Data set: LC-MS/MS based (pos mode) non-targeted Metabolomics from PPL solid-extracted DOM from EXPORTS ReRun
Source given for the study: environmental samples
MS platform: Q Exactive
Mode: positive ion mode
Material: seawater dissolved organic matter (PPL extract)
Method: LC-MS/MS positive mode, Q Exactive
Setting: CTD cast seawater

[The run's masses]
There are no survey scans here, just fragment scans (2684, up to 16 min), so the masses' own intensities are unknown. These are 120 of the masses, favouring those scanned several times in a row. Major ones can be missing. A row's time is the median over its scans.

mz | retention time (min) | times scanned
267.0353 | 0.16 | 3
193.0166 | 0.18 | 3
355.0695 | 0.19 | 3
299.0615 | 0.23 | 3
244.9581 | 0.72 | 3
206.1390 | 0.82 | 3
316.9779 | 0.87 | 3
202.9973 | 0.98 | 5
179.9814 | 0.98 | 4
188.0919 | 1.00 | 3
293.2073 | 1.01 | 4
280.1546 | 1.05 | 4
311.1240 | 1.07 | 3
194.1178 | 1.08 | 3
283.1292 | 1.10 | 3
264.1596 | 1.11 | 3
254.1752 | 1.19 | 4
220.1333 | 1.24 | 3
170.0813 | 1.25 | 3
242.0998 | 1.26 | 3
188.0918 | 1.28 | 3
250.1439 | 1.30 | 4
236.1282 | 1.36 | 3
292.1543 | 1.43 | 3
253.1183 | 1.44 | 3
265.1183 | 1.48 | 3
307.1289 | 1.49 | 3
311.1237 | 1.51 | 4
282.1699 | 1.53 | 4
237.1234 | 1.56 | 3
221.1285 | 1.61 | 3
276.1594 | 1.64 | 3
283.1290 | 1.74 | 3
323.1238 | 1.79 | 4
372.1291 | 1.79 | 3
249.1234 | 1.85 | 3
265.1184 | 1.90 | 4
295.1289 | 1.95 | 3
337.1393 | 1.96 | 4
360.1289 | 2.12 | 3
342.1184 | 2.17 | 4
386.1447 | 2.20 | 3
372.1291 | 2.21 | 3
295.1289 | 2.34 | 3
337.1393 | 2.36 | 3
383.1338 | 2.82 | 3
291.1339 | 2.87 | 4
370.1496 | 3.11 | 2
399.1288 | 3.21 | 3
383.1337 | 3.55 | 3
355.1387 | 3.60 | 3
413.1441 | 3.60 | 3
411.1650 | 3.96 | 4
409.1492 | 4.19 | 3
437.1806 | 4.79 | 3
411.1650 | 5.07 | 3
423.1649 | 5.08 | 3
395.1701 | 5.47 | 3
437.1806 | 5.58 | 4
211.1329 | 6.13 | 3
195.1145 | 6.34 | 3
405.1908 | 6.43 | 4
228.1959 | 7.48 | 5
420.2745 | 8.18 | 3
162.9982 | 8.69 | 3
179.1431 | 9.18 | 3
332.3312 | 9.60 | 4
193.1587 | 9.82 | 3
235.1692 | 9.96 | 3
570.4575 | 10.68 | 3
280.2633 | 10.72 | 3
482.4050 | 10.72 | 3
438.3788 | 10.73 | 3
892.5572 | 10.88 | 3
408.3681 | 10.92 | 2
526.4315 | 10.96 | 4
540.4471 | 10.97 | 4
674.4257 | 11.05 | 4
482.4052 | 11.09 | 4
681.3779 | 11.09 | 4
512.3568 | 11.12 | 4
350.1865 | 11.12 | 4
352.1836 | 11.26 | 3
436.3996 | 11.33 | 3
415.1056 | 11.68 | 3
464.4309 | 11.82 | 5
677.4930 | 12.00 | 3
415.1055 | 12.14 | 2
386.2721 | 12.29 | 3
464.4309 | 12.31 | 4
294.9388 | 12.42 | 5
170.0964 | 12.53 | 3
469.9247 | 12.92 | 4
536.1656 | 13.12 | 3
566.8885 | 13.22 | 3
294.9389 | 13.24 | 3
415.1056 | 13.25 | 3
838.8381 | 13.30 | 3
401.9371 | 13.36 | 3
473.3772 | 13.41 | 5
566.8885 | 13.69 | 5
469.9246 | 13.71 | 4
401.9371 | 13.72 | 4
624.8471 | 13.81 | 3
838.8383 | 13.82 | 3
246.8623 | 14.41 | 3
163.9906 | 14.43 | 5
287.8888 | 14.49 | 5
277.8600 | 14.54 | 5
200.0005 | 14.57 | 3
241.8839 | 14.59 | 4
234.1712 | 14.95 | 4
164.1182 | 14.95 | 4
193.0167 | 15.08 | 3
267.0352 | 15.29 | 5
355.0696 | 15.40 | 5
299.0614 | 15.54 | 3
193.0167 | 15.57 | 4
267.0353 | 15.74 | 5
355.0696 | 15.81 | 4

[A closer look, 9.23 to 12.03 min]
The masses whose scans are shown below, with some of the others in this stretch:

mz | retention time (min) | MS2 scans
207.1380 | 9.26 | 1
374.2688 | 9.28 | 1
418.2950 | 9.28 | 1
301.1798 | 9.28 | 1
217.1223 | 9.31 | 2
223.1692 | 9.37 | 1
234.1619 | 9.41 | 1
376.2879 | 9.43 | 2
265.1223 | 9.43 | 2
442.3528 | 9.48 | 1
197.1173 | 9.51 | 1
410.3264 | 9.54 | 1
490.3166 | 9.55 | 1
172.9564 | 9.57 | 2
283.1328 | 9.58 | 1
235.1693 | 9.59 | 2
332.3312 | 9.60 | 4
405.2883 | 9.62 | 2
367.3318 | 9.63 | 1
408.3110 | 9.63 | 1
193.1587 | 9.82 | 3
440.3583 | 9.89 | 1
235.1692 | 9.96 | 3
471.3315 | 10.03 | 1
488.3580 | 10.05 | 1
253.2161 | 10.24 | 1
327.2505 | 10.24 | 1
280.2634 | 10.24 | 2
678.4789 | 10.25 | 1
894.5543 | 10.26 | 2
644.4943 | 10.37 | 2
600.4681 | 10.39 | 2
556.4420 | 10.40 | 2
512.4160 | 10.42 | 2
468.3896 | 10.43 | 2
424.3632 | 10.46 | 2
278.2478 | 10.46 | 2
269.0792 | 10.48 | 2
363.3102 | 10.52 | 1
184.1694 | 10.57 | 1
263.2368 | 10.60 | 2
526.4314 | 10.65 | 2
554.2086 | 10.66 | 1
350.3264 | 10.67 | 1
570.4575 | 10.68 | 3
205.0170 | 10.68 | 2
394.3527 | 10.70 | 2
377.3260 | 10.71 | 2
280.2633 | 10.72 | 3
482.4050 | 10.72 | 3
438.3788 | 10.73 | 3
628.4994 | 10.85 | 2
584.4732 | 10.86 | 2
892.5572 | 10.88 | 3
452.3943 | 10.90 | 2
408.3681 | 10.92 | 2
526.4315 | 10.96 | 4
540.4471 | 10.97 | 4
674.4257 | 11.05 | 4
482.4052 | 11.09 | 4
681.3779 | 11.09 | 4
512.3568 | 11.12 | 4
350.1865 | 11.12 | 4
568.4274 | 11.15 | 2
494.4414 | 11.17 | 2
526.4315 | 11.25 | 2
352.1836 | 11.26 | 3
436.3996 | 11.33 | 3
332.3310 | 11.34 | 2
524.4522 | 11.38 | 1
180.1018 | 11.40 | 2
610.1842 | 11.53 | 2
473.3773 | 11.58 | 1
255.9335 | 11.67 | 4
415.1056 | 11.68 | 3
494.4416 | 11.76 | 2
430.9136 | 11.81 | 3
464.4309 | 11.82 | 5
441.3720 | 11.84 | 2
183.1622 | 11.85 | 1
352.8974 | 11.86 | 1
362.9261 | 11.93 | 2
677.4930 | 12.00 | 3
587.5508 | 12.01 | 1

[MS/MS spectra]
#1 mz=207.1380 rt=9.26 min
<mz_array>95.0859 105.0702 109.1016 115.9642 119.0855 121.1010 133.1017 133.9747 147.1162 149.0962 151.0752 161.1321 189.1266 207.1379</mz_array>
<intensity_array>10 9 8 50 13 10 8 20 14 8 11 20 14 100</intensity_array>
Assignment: The ion is C13H19O2+.

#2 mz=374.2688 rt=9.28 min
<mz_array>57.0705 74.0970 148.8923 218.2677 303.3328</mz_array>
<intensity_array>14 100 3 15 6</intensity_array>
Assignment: The ion is C23H36NO3+.
Peak formulas, by exact mass:
- 74.0970 C4H12N+
- 57.0705 C4H9+
Structure candidates for C23H35NO3 [M+H]+, most likely first:
- 0.04 CC(C)CNC(=O)C1CC2C3CCC4OC(=O)C=CC4(C)C3CCC2(C)C1
- 0.04 CC(C)CNC(=O)C1CCC2C3CCC4OC(=O)C=CC4(C)C3CCC12C
- 0.04 CC(C)CNC(=O)CCCCCCCCCC=Cc1ccc2c(c1)OCO2 (in silico)
- 0.88 not listed

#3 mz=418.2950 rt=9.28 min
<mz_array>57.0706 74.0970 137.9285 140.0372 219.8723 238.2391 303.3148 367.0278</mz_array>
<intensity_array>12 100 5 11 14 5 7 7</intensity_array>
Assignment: Best ion formula, uncertain: C25H40NO4+. A better scan would help confirm this.
Peak formulas, by exact mass:
- 74.0970 C4H12N+
- 57.0706 C4H9+

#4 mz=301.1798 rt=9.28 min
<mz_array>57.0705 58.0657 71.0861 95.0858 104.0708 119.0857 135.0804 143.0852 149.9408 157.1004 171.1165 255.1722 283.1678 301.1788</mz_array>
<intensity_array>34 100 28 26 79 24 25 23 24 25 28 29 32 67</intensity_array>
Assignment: The ion is C19H25O3+.

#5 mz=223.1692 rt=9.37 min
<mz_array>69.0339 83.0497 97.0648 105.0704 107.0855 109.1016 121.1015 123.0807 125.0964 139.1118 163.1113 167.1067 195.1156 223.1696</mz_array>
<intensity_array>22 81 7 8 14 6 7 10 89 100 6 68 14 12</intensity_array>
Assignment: The ion is C14H23O2+.
Peak formulas, by exact mass:
- 223.1696 C14H23O2+ precursor
- 167.1067 C10H15O2+
- 163.1113 C11H15O+
- 139.1118 C9H15O+
- 125.0964 C8H13O+
- 123.0807 C8H11O+
- 121.1015 C9H13+
- 109.1016 C8H13+
- 107.0855 C8H11+
- 105.0704 C8H9+
- 97.0648 C6H9O+
- 83.0497 C5H7O+
- 69.0339 C4H5O+

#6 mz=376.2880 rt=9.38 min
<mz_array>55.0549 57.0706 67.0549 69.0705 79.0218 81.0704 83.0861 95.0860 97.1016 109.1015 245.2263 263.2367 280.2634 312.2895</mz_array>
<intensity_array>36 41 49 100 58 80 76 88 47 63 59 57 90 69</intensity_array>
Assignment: Candidate ion formulas, none certain: C20H42NO3S+, score 0.55. If right, neutral C20H41NO3S, [M+H]+. Assuming C20H42NO3S+: peaks explained: 280.2634 C18H34NO+, 263.2367 C18H31O+, 245.2263 C18H29+, 109.1015 C8H13+, 97.1016 C7H13+, 95.0860 C7H11+, 83.0861 C6H11+, 81.0704 C6H9+, 79.0218 C2H7OS+, 69.0705 C5H9+, 67.0549 C5H7+, 57.0706 C4H9+, 55.0549 C4H7+.

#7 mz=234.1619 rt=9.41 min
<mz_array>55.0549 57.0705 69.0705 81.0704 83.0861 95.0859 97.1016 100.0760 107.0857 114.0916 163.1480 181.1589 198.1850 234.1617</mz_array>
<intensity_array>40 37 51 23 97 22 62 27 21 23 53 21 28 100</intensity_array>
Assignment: Best ion formula, uncertain: C12H25ClNO+.
Peak formulas, by exact mass:
- 234.1617 C12H25ClNO+ precursor
- 198.1850 C12H24NO+
- 114.0916 C6H12NO+
- 107.0857 C8H11+
- 100.0760 C5H10NO+
- 97.1016 C7H13+
- 95.0859 C7H11+
- 83.0861 C6H11+
- 81.0704 C6H9+
- 69.0705 C5H9+
- 57.0705 C4H9+
- 55.0549 C4H7+
Structure candidates for C12H24ClNO [M+H]+, most likely first:
- 0.37 12-chlorododecanamide, NC(=O)CCCCCCCCCCCCl
- 0.63 not listed

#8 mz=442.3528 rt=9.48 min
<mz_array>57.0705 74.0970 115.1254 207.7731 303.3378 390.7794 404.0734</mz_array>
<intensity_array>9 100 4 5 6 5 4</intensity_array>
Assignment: Best ion formula, uncertain: C25H48NO5+.
Peak formulas, by exact mass:
- 74.0970 C4H12N+
- 57.0705 C4H9+

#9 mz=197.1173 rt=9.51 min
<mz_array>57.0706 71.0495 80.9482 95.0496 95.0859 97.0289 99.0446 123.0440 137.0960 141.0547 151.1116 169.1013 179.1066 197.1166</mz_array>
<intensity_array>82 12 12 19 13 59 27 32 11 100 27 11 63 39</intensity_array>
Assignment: Ion C11H17O3+, likely [M+H]+ of C11H16O3; structure open.
Peak formulas, by exact mass:
- 197.1166 C11H17O3+ precursor
- 179.1066 C11H15O2+
- 151.1116 C10H15O+
- 141.0547 C7H9O3+
- 137.0960 C9H13O+
- 123.0440 C7H7O2+
- 99.0446 C5H7O2+
- 97.0289 C5H5O2+
- 95.0859 C7H11+
- 95.0496 C6H7O+
- 71.0495 C4H7O+
- 57.0706 C4H9+

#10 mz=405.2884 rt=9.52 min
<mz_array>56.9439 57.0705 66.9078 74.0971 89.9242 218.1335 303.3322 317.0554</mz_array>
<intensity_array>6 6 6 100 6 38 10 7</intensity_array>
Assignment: Fragments with one fitting formula: 74.0971 C4H12N+, 57.0705 C4H9+.

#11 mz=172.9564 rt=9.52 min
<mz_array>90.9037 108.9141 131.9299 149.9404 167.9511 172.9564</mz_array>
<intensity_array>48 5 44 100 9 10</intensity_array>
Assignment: Reads as inorganic or metal-containing ion.

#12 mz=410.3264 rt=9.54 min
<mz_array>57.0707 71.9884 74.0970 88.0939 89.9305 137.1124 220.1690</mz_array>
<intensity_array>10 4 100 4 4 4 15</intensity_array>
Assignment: Best ion formula, uncertain: C24H44NO4+.
Peak formulas, by exact mass:
- 74.0970 C4H12N+
- 57.0707 C4H9+

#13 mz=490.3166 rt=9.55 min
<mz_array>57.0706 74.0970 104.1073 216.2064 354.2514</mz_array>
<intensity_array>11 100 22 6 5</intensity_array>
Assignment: Best ion formula, uncertain: C28H44NO6+.
Peak formulas, by exact mass:
- 104.1073 C5H14NO+
- 74.0970 C4H12N+
- 57.0706 C4H9+
Structure candidates for C28H43NO6 [M+H]+, most likely first:
- 0.18 C=C1CCC2C(C)(COC(C)=O)C(OC(C)=O)CCC2(C)C1CC(NCCCC)C1=CCOC1=O
- 0.82 not listed

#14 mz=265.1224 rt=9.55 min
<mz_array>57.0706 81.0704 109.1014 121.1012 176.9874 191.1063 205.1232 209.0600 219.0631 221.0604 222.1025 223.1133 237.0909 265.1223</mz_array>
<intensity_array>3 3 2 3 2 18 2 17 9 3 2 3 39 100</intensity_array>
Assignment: Ion C18H17O2+, likely [M+H]+ of C18H16O2; structure open.
Peak formulas, by exact mass:
- 265.1223 C18H17O2+ precursor
- 237.0909 C16H13O2+
- 223.1133 C16H15O+
- 221.0604 C15H9O2+
- 209.0600 C14H9O2+
- 81.0704 C6H9+
- 57.0706 C4H9+

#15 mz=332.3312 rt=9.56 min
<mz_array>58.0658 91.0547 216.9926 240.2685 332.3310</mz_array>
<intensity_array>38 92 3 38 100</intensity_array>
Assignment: Likely Benzyl-dimethyl-tetradecylammonium, CCCCCCCCCCCCCC[N+](C)(C)Cc1ccccc1 or a close isomer (C23H42N, [M]+). Class: Benzene and substituted derivatives.
Peak formulas, by exact mass:
- 332.3310 C23H42N+ precursor
- 240.2685 C16H34N+
- 91.0547 C7H7+
- 58.0658 C3H8N+

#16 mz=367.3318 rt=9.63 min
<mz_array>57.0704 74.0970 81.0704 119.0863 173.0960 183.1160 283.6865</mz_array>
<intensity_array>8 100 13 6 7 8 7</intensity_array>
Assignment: The ion is C22H43N2O2+.
Peak formulas, by exact mass:
- 173.0960 C12H13O+
- 119.0863 C9H11+
- 81.0704 C6H9+
- 74.0970 C4H12N+
- 57.0704 C4H9+

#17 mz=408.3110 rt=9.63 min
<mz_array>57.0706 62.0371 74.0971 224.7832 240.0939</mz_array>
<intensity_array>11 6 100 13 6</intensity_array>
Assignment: Best ion formula, uncertain: C24H42NO4+.
Peak formulas, by exact mass:
- 74.0971 C4H12N+
- 57.0706 C4H9+

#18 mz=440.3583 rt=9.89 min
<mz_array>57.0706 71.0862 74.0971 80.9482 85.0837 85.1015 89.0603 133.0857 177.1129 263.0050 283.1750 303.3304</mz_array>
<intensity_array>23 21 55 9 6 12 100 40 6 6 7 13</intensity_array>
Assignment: The ion is C22H50NO7+. Class: Organooxygen compounds.
Peak formulas, by exact mass:
- 283.1750 C12H27O7+
- 177.1129 C8H17O4+
- 133.0857 C6H13O3+
- 89.0603 C4H9O2+
- 85.1015 C6H13+
- 71.0862 C5H11+
- 57.0706 C4H9+

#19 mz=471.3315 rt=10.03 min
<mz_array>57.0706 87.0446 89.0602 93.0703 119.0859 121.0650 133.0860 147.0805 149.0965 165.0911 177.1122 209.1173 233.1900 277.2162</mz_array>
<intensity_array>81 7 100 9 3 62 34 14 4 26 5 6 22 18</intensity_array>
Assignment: Likely CC(C)(C)CC(C)(C)c1ccc(OCCOCCOCCOCCOCCOCCO)cc1 (C26H46O7, [M+H]+). Class: Benzene and substituted derivatives.
Peak formulas, by exact mass:
- 277.2162 C18H29O2+
- 233.1900 C16H25O+
- 209.1173 C12H17O3+
- 165.0911 C10H13O2+
- 149.0965 C10H13O+
- 147.0805 C10H11O+
- 121.0650 C8H9O+
- 93.0703 C7H9+
- 87.0446 C4H7O2+
- 57.0706 C4H9+
Structure candidates for C26H46O7 [M+H]+, most likely first:
- 0.77 CC(C)(C)CC(C)(C)c1ccc(OCCOCCOCCOCCOCCOCCO)cc1
- 0.23 not listed

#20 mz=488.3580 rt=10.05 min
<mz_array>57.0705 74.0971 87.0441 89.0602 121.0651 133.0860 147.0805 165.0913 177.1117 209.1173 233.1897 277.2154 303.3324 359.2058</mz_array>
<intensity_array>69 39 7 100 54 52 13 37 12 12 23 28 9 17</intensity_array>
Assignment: Elutes with scan 19, and the two masses fit one molecule, C26H46O7, as [M+H]+ there and [M+NH4]+ here. The ion is then C26H50NO7+.
Peak formulas, by exact mass:
- 233.1897 C16H25O+
- 209.1173 C12H17O3+
- 165.0913 C10H13O2+
- 147.0805 C10H11O+
- 121.0651 C8H9O+
- 87.0441 C4H7O2+
- 57.0705 C4H9+

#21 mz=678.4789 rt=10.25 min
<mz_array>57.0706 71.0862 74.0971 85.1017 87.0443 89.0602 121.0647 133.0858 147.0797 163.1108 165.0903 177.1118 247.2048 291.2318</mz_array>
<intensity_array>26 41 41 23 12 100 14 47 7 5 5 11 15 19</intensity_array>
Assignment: The ion is C35H68NO11+. Class: Phenol ethers.
Peak formulas, by exact mass:
- 291.2318 C19H31O2+
- 177.1118 C8H17O4+
- 133.0858 C6H13O3+
- 121.0647 C8H9O+
- 89.0602 C4H9O2+
- 87.0443 C4H7O2+
- 85.1017 C6H13+
- 71.0862 C5H11+
- 57.0706 C4H9+

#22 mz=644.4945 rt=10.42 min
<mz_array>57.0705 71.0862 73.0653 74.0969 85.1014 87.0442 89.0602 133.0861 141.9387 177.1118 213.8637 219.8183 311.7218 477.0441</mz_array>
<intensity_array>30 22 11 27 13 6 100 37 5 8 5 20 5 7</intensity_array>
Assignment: The ion is C32H70NO11+.
Peak formulas, by exact mass:
- 177.1118 C8H17O4+
- 133.0861 C6H13O3+
- 89.0602 C4H9O2+
- 87.0442 C4H7O2+
- 85.1014 C6H13+
- 73.0653 C4H9O+
- 71.0862 C5H11+
- 57.0705 C4H9+

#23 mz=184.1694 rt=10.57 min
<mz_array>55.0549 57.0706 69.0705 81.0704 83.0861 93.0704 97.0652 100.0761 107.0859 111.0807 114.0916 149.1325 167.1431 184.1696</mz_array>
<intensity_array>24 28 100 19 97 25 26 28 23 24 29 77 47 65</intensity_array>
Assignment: The ion is C11H22NO+.
Peak formulas, by exact mass:
- 184.1696 C11H22NO+ precursor
- 167.1431 C11H19O+
- 149.1325 C11H17+
- 114.0916 C6H12NO+
- 111.0807 C7H11O+
- 107.0859 C8H11+
- 100.0761 C5H10NO+
- 97.0652 C6H9O+
- 93.0704 C7H9+
- 83.0861 C6H11+
- 81.0704 C6H9+
- 69.0705 C5H9+
- 57.0706 C4H9+
- 55.0549 C4H7+

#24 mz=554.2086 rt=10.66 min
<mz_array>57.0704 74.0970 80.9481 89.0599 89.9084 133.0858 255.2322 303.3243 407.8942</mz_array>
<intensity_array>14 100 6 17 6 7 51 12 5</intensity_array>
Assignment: The ion is C35H33KNO3+. Another ion of the same compound would help confirm this.
Peak formulas, by exact mass:
- 74.0970 C4H12N+
- 57.0704 C4H9+

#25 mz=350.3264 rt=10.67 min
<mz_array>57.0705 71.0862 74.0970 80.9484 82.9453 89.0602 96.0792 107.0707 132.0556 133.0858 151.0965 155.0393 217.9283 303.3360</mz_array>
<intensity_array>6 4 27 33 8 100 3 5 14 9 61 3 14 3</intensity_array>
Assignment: The ion is C19H44NO4+. Class: Organooxygen compounds.
Peak formulas, by exact mass:
- 151.0965 C6H15O4+
- 107.0707 C4H11O3+
- 71.0862 C5H11+
- 57.0705 C4H9+

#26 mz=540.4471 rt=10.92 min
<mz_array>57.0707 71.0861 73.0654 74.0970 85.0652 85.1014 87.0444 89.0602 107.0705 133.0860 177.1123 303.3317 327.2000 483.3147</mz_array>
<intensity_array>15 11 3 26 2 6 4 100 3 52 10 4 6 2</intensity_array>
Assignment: The ion is C28H62NO8+. Class: Organooxygen compounds.
Peak formulas, by exact mass:
- 87.0444 C4H7O2+
- 85.1014 C6H13+
- 71.0861 C5H11+
- 57.0707 C4H9+

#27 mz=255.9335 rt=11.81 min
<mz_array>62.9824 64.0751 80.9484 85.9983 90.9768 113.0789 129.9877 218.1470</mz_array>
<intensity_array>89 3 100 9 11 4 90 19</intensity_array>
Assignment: Reads as inorganic or metal-containing ion.

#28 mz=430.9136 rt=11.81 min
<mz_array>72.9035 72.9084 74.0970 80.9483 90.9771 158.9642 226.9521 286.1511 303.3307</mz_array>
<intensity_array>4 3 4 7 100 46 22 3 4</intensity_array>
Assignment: Reads as salt cluster ion.

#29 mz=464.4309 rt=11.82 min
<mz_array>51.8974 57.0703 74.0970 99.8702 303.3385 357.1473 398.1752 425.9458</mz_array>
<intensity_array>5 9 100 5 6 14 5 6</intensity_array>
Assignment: The ion is C26H58NO5+. Class: Organooxygen compounds. A better scan would help confirm this.
Peak formulas, by exact mass:
- 57.0703 C4H9+

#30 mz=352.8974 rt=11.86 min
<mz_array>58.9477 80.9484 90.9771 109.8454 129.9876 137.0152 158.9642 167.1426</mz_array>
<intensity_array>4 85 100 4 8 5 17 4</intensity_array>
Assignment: Reads as inorganic or metal-containing ion.

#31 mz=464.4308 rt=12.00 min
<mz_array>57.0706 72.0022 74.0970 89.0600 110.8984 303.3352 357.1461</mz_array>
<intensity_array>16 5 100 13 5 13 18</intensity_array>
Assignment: The ion is C26H58NO5+. Class: Organooxygen compounds. A better scan would help confirm this.
Peak formulas, by exact mass:
- 57.0706 C4H9+

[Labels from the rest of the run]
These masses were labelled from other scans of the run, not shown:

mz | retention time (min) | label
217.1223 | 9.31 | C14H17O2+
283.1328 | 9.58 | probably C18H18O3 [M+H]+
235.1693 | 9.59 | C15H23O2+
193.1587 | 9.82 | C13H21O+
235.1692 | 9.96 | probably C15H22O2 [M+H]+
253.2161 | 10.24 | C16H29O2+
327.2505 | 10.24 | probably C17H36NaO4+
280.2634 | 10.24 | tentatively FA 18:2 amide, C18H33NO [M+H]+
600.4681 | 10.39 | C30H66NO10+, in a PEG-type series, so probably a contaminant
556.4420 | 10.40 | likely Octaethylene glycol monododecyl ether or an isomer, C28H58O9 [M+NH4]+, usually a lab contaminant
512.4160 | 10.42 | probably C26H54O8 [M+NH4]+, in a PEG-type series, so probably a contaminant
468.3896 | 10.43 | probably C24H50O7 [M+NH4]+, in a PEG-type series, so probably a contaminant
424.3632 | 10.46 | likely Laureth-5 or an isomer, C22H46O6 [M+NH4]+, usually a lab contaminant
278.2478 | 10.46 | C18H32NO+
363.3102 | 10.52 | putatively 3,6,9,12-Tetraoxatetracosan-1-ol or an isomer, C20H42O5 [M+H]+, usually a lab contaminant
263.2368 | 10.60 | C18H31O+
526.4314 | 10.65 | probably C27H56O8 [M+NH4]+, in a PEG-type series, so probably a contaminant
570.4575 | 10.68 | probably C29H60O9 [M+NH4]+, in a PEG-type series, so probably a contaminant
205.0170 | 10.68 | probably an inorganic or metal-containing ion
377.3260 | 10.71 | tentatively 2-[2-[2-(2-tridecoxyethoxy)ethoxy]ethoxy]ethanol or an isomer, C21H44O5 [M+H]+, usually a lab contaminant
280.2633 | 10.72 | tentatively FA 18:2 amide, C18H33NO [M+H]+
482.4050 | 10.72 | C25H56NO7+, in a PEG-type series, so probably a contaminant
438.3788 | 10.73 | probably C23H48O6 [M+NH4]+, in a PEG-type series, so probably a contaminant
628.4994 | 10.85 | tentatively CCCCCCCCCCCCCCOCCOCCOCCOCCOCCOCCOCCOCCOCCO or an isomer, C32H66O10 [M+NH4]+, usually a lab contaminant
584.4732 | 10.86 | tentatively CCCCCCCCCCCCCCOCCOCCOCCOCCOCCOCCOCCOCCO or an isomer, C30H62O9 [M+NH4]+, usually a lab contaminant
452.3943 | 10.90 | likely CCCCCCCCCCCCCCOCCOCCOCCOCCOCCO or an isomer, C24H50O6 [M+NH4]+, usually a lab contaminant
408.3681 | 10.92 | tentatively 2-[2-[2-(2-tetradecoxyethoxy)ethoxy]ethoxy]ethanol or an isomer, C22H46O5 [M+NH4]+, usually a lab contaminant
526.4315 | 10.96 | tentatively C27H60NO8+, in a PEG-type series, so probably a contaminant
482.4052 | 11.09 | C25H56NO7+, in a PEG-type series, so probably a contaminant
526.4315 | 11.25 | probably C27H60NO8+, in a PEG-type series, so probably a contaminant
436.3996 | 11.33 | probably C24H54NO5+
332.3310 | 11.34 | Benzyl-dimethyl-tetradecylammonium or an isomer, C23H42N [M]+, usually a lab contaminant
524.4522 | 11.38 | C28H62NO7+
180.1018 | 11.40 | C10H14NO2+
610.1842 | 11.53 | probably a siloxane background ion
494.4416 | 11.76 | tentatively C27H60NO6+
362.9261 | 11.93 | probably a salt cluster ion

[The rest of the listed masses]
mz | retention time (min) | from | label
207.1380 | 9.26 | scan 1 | probably C13H19O2+
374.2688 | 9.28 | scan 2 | C23H36NO3+
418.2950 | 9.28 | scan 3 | tentatively C25H40NO4+
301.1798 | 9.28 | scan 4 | probably C19H25O3+
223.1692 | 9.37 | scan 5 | C14H23O2+
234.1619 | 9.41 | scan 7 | tentatively C12H25ClNO+
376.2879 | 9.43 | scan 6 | not assigned
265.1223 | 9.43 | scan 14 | probably C18H16O2 [M+H]+
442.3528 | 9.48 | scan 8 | tentatively C25H48NO5+
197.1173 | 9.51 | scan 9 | probably C11H16O3 [M+H]+
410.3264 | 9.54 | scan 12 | tentatively C24H44NO4+
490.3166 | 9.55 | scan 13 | tentatively C28H44NO6+
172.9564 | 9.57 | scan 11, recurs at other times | probably an inorganic or metal-containing ion (perhaps background, or a peak's tail)
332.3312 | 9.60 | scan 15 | likely Benzyl-dimethyl-tetradecylammonium or an isomer, C23H42N [M]+, usually a lab contaminant
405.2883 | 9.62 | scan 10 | not assigned
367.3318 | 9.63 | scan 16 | C22H43N2O2+
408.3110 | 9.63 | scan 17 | tentatively C24H42NO4+
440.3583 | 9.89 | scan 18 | C22H50NO7+
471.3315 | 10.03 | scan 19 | likely CC(C)(C)CC(C)(C)c1ccc(OCCOCCOCCOCCOCCOCCO)cc1, C26H46O7 [M+H]+, usually a lab contaminant
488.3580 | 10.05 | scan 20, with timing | probably [M+NH4]+ of the molecule that gives 471.3315 (C26H46O7), usually a lab contaminant
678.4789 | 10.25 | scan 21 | C35H68NO11+
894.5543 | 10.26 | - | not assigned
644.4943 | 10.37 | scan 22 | C32H70NO11+, in a PEG-type series, so probably a contaminant
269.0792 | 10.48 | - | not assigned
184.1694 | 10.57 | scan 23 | C11H22NO+
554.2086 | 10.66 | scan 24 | probably C35H33KNO3+
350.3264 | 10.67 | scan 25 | C19H44NO4+, in a PEG-type series, so probably a contaminant
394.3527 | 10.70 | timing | probably [M+NH4]+ of the molecule that gives 377.3260 (C21H44O5), usually a lab contaminant
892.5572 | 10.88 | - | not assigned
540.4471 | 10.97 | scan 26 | C28H62NO8+, in a PEG-type series, so probably a contaminant
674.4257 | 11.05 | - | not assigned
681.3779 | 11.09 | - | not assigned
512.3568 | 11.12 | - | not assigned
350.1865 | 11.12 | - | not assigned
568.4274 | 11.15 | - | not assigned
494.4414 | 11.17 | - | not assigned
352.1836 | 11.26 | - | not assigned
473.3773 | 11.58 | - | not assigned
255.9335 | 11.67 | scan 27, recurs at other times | probably an inorganic or metal-containing ion (perhaps background, or a peak's tail)
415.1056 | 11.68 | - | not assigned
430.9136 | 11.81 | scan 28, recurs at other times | probably a salt cluster ion (perhaps background, or a peak's tail)
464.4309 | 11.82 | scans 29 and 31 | probably C26H58NO5+
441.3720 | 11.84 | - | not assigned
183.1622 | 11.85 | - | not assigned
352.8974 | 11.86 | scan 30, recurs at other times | probably an inorganic or metal-containing ion (perhaps background, or a peak's tail)
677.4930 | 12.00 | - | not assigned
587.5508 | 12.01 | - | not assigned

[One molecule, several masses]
- At 10.03 min, 2 masses probably come from one molecule, likely CC(C)(C)CC(C)(C)c1ccc(OCCOCCOCCOCCOCCOCCO)cc1 (C26H46O7), usually a lab contaminant: 471.3315 [M+H]+ and 488.3580 [M+NH4]+.
- At 10.71 min, 2 masses probably come from one molecule, tentatively 2-[2-[2-(2-tridecoxyethoxy)ethoxy]ethoxy]ethanol or an isomer (C21H44O5), usually a lab contaminant: 377.3260 [M+H]+ and 394.3527 [M+NH4]+.